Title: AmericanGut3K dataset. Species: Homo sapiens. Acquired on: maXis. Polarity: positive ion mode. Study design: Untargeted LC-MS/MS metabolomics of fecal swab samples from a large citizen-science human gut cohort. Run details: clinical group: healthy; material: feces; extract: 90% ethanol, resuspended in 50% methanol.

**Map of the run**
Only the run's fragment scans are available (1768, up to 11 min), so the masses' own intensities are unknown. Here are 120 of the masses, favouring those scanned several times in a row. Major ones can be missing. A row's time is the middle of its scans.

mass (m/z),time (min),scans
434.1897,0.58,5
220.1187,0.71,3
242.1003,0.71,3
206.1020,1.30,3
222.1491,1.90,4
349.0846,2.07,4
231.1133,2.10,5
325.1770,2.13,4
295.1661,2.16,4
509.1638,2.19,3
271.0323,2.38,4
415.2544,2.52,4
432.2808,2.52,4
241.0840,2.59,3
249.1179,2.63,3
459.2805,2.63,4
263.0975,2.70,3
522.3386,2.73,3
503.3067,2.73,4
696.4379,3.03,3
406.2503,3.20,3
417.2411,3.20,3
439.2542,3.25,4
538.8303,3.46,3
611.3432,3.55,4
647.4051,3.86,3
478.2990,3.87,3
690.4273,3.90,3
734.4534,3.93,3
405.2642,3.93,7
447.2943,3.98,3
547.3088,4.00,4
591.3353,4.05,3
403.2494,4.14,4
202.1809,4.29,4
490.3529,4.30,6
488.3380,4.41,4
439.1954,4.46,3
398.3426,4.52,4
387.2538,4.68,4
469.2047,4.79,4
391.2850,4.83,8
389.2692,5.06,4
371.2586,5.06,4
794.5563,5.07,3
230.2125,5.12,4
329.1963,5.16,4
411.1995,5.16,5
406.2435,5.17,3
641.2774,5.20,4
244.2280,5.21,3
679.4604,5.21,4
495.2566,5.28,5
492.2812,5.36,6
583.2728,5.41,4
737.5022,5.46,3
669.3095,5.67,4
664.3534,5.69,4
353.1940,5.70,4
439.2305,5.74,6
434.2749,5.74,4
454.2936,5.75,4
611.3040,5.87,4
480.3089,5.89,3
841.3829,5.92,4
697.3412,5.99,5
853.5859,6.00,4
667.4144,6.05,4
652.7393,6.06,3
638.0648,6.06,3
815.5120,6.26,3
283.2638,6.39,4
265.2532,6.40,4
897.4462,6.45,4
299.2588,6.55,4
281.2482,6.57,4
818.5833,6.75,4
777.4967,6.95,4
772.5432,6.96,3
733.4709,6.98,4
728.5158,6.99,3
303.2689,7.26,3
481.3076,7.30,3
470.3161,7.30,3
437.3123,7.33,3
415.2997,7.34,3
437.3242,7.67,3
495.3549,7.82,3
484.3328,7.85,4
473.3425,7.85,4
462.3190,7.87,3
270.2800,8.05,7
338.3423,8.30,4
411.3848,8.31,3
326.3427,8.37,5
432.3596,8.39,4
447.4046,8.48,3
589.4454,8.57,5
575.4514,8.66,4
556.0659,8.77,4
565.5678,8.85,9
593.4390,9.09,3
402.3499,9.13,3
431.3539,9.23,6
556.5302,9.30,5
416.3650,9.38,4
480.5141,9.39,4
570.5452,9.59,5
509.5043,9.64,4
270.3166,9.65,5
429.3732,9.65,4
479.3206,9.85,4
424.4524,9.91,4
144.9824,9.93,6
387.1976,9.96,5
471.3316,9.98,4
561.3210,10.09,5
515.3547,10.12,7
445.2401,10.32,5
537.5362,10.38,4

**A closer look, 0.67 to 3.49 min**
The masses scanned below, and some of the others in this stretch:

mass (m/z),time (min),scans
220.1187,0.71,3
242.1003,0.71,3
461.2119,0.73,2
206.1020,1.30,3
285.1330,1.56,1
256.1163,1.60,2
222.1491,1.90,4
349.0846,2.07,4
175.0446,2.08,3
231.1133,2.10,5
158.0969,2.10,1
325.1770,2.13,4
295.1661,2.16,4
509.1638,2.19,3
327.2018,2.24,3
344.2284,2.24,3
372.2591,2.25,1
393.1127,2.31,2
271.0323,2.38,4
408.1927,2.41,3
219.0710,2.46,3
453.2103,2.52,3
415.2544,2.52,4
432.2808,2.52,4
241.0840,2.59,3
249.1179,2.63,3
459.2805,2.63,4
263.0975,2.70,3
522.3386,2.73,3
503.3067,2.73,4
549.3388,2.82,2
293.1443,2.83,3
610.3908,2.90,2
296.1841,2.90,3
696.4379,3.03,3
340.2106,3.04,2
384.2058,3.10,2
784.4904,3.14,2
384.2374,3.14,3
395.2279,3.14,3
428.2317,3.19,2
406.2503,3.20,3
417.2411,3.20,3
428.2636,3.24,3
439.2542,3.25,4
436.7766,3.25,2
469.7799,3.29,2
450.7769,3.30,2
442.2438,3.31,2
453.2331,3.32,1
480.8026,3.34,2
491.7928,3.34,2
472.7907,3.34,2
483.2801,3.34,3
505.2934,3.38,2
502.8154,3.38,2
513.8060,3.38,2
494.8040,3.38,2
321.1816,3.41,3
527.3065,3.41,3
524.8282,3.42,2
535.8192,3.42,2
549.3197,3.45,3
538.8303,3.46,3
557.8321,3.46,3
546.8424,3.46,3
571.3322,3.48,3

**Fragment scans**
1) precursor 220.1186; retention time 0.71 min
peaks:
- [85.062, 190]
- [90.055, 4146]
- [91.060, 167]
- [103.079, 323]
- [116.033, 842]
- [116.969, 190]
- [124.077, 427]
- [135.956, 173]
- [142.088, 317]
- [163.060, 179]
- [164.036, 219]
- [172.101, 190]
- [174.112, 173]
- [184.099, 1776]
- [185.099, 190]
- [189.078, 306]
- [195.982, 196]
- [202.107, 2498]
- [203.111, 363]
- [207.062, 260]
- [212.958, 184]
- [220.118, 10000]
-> Likely pantothenic acid, CC(C)(CO)C(O)C(=O)NCCC(=O)O (C9H17NO5, [M+H]+). Class: Organooxygen compounds. This scan alone may not settle the call.
Peaks: 220.118 = C9H18NO5+ precursor | 202.107 = C9H16NO4+ (H2O lost) | 163.060 = C6H11O5+ (C3H7N lost) | 124.077 = C7H10NO+ | 90.055 = C3H8NO2+ (C6H10O3 lost)
Structure candidates for C9H17NO5 [M+H]+, most likely first: pantothenic acid, CC(C)(CO)C(O)C(=O)NCCC(=O)O 0.86 | not listed 0.14

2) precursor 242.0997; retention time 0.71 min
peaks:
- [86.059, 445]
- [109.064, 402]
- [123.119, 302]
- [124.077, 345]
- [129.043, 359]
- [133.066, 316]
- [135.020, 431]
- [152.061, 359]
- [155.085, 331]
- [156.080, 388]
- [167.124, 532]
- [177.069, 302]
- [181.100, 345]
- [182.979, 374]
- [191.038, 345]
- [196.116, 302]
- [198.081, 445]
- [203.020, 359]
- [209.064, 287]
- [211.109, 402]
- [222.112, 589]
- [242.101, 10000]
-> Elutes with scan 1, and the two masses fit one molecule, C9H17NO5, as [M+H]+ there and [M+Na]+ here. That would make the ion C9H17NNaO5+.

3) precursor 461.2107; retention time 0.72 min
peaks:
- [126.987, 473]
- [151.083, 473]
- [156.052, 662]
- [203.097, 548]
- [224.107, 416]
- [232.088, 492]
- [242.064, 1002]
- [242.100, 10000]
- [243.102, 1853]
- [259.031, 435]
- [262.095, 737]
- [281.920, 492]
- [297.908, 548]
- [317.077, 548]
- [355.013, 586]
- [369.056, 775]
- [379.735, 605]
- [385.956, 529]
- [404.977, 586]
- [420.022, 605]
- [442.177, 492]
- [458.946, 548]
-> Appears at about the same time as scan 1, and together they fit one molecule, C9H17NO5, as [M+H]+ there and [2M+Na]+ here. So this ion is probably C18H34N2NaO10+.
Peaks: 242.100 = C9H17NNaO5+ | 242.064 = C8H13NNaO6+ | 224.107 = C15H14NO+

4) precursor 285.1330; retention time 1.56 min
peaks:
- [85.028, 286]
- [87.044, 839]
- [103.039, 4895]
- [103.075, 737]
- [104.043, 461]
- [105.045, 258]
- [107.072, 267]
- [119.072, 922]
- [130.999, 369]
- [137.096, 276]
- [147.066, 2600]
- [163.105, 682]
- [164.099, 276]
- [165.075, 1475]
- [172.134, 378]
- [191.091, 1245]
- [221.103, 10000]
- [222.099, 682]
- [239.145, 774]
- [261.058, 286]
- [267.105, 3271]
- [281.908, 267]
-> By mass alone: 103.039 C4H7O3+, 87.044 C4H7O2+.

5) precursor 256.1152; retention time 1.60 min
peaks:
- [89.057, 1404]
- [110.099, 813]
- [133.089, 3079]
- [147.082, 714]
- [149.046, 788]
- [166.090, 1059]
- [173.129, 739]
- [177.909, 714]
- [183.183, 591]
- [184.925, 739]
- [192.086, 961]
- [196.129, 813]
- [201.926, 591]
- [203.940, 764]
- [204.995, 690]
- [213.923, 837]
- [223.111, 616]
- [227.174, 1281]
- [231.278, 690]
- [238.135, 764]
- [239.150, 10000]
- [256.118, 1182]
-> By mass alone: 149.046 C6H5N4O+.

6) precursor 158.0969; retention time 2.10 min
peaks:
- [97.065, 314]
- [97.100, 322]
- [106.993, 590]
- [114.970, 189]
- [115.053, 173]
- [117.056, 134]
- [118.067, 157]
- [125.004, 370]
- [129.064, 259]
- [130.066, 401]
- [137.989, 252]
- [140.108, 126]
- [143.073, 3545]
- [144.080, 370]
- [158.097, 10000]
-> The ion is C11H12N+. May be an in-source fragment.
Peaks: 158.097 = C11H12N+ precursor | 143.073 = C10H9N+•

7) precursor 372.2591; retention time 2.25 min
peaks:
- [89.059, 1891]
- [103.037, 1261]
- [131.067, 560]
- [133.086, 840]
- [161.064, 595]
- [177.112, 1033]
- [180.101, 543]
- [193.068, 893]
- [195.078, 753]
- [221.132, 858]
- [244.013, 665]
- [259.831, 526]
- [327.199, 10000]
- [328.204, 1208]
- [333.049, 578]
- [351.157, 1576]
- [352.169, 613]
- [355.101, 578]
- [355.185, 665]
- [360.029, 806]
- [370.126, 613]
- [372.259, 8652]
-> By mass alone: 89.059 C4H9O2+. Often a marker: 89.059 (polyethylene glycol unit); isomers are possible.

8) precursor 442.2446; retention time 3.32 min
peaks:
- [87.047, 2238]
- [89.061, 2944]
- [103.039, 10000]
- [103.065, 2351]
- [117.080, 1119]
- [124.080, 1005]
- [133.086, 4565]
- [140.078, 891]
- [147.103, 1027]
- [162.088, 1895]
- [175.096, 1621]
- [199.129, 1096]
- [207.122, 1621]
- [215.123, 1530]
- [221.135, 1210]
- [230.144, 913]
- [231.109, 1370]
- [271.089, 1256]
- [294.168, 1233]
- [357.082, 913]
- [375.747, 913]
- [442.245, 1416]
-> Best ion formula, uncertain: C22H36NO8+.

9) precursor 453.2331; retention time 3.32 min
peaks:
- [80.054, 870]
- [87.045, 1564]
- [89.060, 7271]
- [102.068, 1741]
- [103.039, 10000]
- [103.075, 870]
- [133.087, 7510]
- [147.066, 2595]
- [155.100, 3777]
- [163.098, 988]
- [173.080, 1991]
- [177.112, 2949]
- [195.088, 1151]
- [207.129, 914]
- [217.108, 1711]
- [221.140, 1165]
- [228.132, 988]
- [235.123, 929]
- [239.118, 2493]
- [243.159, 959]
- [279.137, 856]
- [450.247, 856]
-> The ion is C20H37O11+.
Peaks: 243.159 = C13H23O4+ | 217.108 = C10H17O5+ | 177.112 = C8H17O4+ | 173.080 = C8H13O4+ | 147.066 = C6H11O4+ | 103.075 = C5H11O2+ | 103.039 = C4H7O3+ | 89.060 = C4H9O2+ | 87.045 = C4H7O2+

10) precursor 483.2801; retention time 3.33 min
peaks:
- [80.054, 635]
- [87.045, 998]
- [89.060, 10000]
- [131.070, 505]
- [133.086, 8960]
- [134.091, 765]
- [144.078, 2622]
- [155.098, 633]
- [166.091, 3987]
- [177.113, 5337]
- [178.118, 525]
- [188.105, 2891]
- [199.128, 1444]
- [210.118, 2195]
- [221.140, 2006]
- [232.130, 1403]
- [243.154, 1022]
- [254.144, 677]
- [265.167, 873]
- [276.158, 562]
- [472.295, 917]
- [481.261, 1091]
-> By mass alone: 89.060 C4H9O2+, 87.045 C4H7O2+. Often a marker: 89.060 (polyethylene glycol unit); isomers are possible.

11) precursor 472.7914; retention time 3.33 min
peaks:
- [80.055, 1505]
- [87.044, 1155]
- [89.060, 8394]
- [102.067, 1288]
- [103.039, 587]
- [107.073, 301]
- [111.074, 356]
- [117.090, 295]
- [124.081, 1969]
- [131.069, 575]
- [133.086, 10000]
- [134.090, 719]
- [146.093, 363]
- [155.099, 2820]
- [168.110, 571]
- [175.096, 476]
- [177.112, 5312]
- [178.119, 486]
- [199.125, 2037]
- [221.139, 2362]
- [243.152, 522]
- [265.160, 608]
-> By mass alone: 103.039 C4H7O3+, 89.060 C4H9O2+, 87.044 C4H7O2+. Often a marker: 89.060 (polyethylene glycol unit); isomers are possible.

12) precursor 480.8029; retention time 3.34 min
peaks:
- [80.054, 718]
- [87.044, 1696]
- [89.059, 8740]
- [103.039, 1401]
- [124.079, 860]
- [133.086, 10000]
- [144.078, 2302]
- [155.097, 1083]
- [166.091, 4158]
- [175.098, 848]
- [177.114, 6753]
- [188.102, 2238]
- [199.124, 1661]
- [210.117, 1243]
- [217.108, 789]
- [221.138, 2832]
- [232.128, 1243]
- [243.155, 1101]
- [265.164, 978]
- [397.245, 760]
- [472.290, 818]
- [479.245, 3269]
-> By mass alone: 103.039 C4H7O3+, 89.059 C4H9O2+, 87.044 C4H7O2+. Often a marker: 89.059 (polyethylene glycol unit); isomers are possible.

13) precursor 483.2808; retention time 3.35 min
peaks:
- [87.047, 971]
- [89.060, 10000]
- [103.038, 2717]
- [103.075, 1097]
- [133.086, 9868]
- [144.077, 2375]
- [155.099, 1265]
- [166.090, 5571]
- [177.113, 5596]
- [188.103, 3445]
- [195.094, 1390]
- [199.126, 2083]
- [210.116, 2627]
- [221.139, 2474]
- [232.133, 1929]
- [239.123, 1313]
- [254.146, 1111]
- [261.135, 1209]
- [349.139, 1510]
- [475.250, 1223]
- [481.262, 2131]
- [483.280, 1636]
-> Best ion formula, uncertain: C22H43O11+. Another ion of the same compound would help confirm this.

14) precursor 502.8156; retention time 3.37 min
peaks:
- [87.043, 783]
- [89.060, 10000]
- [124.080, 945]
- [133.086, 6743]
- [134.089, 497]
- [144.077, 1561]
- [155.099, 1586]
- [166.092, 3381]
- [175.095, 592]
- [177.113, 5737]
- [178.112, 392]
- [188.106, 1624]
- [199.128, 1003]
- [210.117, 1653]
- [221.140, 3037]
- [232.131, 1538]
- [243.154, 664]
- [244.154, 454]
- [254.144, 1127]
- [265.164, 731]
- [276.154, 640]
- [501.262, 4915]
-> By mass alone: 144.077 C5H10N3O2+, 89.060 C4H9O2+. Often a marker: 89.060 (polyethylene glycol unit); isomers are possible.

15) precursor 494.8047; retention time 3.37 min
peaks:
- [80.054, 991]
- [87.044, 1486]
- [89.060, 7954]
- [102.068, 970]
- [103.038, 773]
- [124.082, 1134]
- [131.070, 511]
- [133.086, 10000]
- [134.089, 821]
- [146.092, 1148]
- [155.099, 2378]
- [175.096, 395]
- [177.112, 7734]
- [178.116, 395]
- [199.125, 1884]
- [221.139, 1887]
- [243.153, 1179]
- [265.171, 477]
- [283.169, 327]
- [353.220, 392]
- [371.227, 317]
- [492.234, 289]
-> By mass alone: 146.092 C5H12N3O2+, 89.060 C4H9O2+, 87.044 C4H7O2+. Often a marker: 89.060 (polyethylene glycol unit); isomers are possible.

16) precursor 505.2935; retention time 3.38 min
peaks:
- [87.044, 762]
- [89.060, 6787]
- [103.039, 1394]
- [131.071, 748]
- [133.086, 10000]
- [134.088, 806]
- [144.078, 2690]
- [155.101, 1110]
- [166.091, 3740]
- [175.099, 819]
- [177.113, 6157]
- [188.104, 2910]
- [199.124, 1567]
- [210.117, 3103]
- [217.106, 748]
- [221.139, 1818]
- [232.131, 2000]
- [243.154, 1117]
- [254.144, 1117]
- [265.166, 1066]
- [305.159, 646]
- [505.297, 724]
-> By mass alone: 131.071 C6H11O3+, 103.039 C4H7O3+, 89.060 C4H9O2+, 87.044 C4H7O2+. Often a marker: 89.060 (polyethylene glycol unit); isomers are possible.

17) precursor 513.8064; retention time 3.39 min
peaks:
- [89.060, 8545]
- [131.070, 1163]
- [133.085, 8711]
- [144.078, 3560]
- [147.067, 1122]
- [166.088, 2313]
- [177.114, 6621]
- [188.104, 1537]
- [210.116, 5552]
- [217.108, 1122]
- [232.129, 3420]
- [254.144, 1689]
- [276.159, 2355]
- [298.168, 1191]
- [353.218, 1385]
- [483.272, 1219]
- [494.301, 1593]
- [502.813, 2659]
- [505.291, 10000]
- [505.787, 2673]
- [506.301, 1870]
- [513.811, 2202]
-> By mass alone: 147.067 C7H7N4+, 89.060 C4H9O2+. Often a marker: 89.060 (polyethylene glycol unit); isomers are possible.

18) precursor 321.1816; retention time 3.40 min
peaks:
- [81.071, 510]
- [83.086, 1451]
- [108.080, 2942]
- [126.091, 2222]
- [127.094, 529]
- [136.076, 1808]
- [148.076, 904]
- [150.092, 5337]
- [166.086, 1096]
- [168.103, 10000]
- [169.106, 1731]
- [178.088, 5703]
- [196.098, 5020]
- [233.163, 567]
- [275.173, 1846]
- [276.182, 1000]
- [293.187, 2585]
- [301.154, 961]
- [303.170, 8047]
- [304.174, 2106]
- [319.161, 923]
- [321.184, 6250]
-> Neutral losses: H2O to 303.170, CO to 293.187. By mass alone: 150.092 C9H12NO+, 136.076 C8H10NO+, 126.091 C7H12NO+, 83.086 C6H11+. Often a marker: 136.076 (tyrosine immonium); isomers are possible.

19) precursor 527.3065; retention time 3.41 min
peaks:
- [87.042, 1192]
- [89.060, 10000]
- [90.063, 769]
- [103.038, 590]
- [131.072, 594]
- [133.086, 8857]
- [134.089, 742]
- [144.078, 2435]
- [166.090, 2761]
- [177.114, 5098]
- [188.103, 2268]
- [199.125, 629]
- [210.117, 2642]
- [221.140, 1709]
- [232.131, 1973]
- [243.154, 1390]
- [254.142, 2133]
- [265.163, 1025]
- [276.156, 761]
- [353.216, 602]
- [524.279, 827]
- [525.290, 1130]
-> Best ion formula, uncertain: C24H47O12+. Another ion of the same compound would help confirm this.
Peaks: 221.140 = C10H21O5+ | 103.038 = C4H7O3+ | 89.060 = C4H9O2+

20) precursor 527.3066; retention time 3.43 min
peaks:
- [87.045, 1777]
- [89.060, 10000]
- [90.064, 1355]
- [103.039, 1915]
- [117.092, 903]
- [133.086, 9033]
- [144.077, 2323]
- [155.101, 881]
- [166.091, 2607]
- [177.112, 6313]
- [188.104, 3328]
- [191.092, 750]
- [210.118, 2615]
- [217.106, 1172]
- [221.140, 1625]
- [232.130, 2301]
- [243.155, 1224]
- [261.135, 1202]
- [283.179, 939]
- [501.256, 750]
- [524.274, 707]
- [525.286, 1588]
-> Best ion formula, uncertain: C24H47O12+. Another ion of the same compound would help confirm this.
Peaks: 191.092 = C8H15O5+ | 177.112 = C8H17O4+ | 117.092 = C6H13O2+ | 103.039 = C4H7O3+ | 89.060 = C4H9O2+ | 87.045 = C4H7O2+

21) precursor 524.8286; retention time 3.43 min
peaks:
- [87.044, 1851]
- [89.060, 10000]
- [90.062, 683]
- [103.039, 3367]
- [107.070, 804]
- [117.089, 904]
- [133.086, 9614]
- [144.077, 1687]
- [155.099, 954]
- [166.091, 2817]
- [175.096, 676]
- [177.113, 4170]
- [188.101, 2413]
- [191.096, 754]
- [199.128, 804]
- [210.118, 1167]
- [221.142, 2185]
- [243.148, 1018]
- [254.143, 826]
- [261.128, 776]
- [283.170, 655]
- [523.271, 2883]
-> By mass alone: 144.077 C5H10N3O2+, 103.039 C4H7O3+, 89.060 C4H9O2+, 87.044 C4H7O2+. Often a marker: 89.060 (polyethylene glycol unit); isomers are possible.

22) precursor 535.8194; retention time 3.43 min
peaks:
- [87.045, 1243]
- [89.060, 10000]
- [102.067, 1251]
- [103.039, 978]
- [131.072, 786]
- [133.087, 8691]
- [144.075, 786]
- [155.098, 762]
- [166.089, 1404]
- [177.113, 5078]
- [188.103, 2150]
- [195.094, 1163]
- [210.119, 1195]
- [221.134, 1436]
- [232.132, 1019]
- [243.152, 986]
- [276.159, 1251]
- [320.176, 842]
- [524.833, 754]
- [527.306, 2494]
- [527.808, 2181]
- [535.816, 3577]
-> By mass alone: 103.039 C4H7O3+, 89.060 C4H9O2+, 87.045 C4H7O2+. Often a marker: 89.060 (polyethylene glycol unit); isomers are possible.

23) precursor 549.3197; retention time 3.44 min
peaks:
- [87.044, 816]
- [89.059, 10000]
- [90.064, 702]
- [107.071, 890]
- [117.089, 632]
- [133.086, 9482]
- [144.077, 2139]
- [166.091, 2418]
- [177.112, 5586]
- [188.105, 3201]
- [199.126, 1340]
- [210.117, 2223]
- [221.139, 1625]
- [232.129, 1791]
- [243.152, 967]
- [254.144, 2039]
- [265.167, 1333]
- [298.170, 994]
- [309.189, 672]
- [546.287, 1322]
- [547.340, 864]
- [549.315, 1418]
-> By mass alone: 144.077 C5H10N3O2+, 107.071 C4H11O3+, 89.059 C4H9O2+, 87.044 C4H7O2+. Often a marker: 89.059 (polyethylene glycol unit); isomers are possible.

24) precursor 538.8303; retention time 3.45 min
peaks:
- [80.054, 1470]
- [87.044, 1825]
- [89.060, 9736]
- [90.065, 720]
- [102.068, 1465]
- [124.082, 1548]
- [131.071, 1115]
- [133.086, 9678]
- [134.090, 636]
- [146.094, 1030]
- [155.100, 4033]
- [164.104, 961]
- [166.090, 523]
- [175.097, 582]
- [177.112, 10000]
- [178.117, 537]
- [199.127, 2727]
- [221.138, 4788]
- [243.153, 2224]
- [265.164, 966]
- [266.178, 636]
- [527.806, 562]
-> By mass alone: 131.071 C6H11O3+, 89.060 C4H9O2+, 87.044 C4H7O2+. Often a marker: 89.060 (polyethylene glycol unit); isomers are possible.

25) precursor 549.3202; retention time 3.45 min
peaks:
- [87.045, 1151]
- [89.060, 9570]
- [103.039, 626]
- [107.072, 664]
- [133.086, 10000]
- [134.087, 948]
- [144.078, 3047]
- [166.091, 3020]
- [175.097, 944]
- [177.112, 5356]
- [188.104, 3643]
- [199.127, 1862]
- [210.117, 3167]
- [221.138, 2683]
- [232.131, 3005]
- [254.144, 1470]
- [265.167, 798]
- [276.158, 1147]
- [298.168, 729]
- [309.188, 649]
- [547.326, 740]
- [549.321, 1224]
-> By mass alone: 103.039 C4H7O3+, 89.060 C4H9O2+, 87.045 C4H7O2+. Often a marker: 89.060 (polyethylene glycol unit); isomers are possible.

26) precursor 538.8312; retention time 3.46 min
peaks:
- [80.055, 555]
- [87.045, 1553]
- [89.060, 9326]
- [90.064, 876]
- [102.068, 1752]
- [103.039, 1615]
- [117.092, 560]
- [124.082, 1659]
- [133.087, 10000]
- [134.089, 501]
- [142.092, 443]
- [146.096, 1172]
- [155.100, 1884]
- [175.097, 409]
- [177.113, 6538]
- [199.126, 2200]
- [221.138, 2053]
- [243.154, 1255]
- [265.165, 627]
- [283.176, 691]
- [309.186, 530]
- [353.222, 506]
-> By mass alone: 146.096 C10H12N+, 117.092 C6H13O2+, 103.039 C4H7O3+, 89.060 C4H9O2+. Often a marker: 89.060 (polyethylene glycol unit); isomers are possible.

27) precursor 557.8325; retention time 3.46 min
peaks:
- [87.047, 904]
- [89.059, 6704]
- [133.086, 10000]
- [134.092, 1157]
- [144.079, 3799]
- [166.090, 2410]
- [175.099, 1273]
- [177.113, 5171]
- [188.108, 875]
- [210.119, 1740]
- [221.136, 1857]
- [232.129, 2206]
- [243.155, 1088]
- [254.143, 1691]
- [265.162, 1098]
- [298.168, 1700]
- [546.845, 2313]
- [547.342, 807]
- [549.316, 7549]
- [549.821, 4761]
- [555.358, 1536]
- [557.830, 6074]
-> By mass alone: 89.059 C4H9O2+. Often a marker: 89.059 (polyethylene glycol unit); isomers are possible.

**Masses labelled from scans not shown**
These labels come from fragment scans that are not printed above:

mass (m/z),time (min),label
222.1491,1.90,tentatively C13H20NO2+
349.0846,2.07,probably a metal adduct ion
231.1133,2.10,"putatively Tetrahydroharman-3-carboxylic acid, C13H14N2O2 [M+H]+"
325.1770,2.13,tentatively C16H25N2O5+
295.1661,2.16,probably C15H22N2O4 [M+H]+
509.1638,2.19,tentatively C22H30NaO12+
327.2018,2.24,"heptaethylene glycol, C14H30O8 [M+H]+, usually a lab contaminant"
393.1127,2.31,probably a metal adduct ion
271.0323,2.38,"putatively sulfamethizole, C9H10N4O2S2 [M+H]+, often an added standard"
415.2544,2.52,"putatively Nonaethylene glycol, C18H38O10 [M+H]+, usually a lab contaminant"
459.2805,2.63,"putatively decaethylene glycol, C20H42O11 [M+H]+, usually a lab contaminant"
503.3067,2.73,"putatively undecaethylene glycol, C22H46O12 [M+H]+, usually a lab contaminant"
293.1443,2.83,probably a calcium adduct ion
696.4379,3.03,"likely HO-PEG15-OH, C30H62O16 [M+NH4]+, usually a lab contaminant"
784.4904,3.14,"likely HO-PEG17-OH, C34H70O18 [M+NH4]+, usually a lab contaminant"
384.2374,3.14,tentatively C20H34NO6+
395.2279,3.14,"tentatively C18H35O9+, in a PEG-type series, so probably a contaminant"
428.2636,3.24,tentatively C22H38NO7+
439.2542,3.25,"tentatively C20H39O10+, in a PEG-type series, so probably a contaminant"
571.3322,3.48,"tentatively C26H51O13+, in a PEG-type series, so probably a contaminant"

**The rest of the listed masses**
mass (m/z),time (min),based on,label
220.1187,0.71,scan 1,"likely pantothenic acid, C9H17NO5 [M+H]+"
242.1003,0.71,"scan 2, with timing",probably [M+Na]+ of the molecule that gives 220.1187 (likely pantothenic acid)
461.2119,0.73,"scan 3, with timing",probably [2M+Na]+ of the molecule that gives 220.1187 (likely pantothenic acid)
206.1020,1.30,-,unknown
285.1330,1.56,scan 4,unknown
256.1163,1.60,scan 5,unknown
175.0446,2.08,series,"probably a PEG-type polymer or detergent, one of a series 44.026 Da apart in neutral mass"
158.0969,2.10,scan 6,C11H12N+
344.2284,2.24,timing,"probably [M+NH4]+ of the molecule that gives 327.2018 (heptaethylene glycol), usually a lab contaminant"
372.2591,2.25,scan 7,unknown
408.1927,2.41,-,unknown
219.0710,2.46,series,"probably a PEG-type polymer or detergent, one of a series 44.026 Da apart in neutral mass"
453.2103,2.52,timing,"probably [M+K]+ of the molecule that gives 415.2544 (putatively Nonaethylene glycol), usually a lab contaminant"
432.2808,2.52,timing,"probably [M+NH4]+ of the molecule that gives 415.2544 (putatively Nonaethylene glycol), usually a lab contaminant"
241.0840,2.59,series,"probably a PEG-type polymer or detergent, one of a series 44.026 Da apart in neutral mass"
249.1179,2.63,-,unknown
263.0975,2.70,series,"probably a PEG-type polymer or detergent, one of a series 44.026 Da apart in neutral mass"
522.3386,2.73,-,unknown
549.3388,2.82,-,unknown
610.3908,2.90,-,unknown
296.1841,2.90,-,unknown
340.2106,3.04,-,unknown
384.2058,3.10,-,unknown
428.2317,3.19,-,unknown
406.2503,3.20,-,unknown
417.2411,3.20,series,"probably a PEG-type polymer or detergent, one of a series 44.026 Da apart in neutral mass"
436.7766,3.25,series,"probably a PEG-type polymer or detergent, one of a series 44.026 Da apart in neutral mass"
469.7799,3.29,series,"probably a PEG-type polymer or detergent, one of a series 44.026 Da apart in neutral mass"
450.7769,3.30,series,"probably a PEG-type polymer or detergent, one of a series 44.026 Da apart in neutral mass"
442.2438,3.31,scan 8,tentatively C22H36NO8+
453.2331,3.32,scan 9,C20H37O11+
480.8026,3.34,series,"probably a PEG-type polymer or detergent, one of a series 44.026 Da apart in neutral mass"
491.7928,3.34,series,"probably a PEG-type polymer or detergent, one of a series 44.026 Da apart in neutral mass"
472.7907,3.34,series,"probably a PEG-type polymer or detergent, one of a series 44.026 Da apart in neutral mass"
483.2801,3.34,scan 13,"tentatively C22H43O11+, in a PEG-type series, so probably a contaminant"
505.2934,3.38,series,"probably a PEG-type polymer or detergent, one of a series 44.026 Da apart in neutral mass"
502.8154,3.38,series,"probably a PEG-type polymer or detergent, one of a series 44.026 Da apart in neutral mass"
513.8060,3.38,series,"probably a PEG-type polymer or detergent, one of a series 44.026 Da apart in neutral mass"
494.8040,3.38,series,"probably a PEG-type polymer or detergent, one of a series 44.026 Da apart in neutral mass"
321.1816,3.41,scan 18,unknown
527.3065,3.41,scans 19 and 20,"tentatively C24H47O12+, in a PEG-type series, so probably a contaminant"
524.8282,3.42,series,"probably a PEG-type polymer or detergent, one of a series 44.026 Da apart in neutral mass"
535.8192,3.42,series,"probably a PEG-type polymer or detergent, one of a series 44.026 Da apart in neutral mass"
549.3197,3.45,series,"probably a PEG-type polymer or detergent, one of a series 44.026 Da apart in neutral mass"
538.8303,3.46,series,"probably a PEG-type polymer or detergent, one of a series 44.026 Da apart in neutral mass"
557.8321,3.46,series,"probably a PEG-type polymer or detergent, one of a series 44.026 Da apart in neutral mass"
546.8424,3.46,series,"probably a PEG-type polymer or detergent, one of a series 44.026 Da apart in neutral mass"

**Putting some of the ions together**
- At 0.71 min, 3 masses probably come from one molecule, likely pantothenic acid (C9H17NO5): 220.1187 [M+H]+, 242.1003 [M+Na]+ and 461.2119 [2M+Na]+.
- At 2.24 min, 2 masses probably come from one molecule, heptaethylene glycol (C14H30O8), usually a lab contaminant: 327.2018 [M+H]+ and 344.2284 [M+NH4]+.
- At 2.52 min, 3 masses probably come from one molecule, putatively Nonaethylene glycol (C18H38O10), usually a lab contaminant: 415.2544 [M+H]+, 432.2808 [M+NH4]+ and 453.2103 [M+K]+.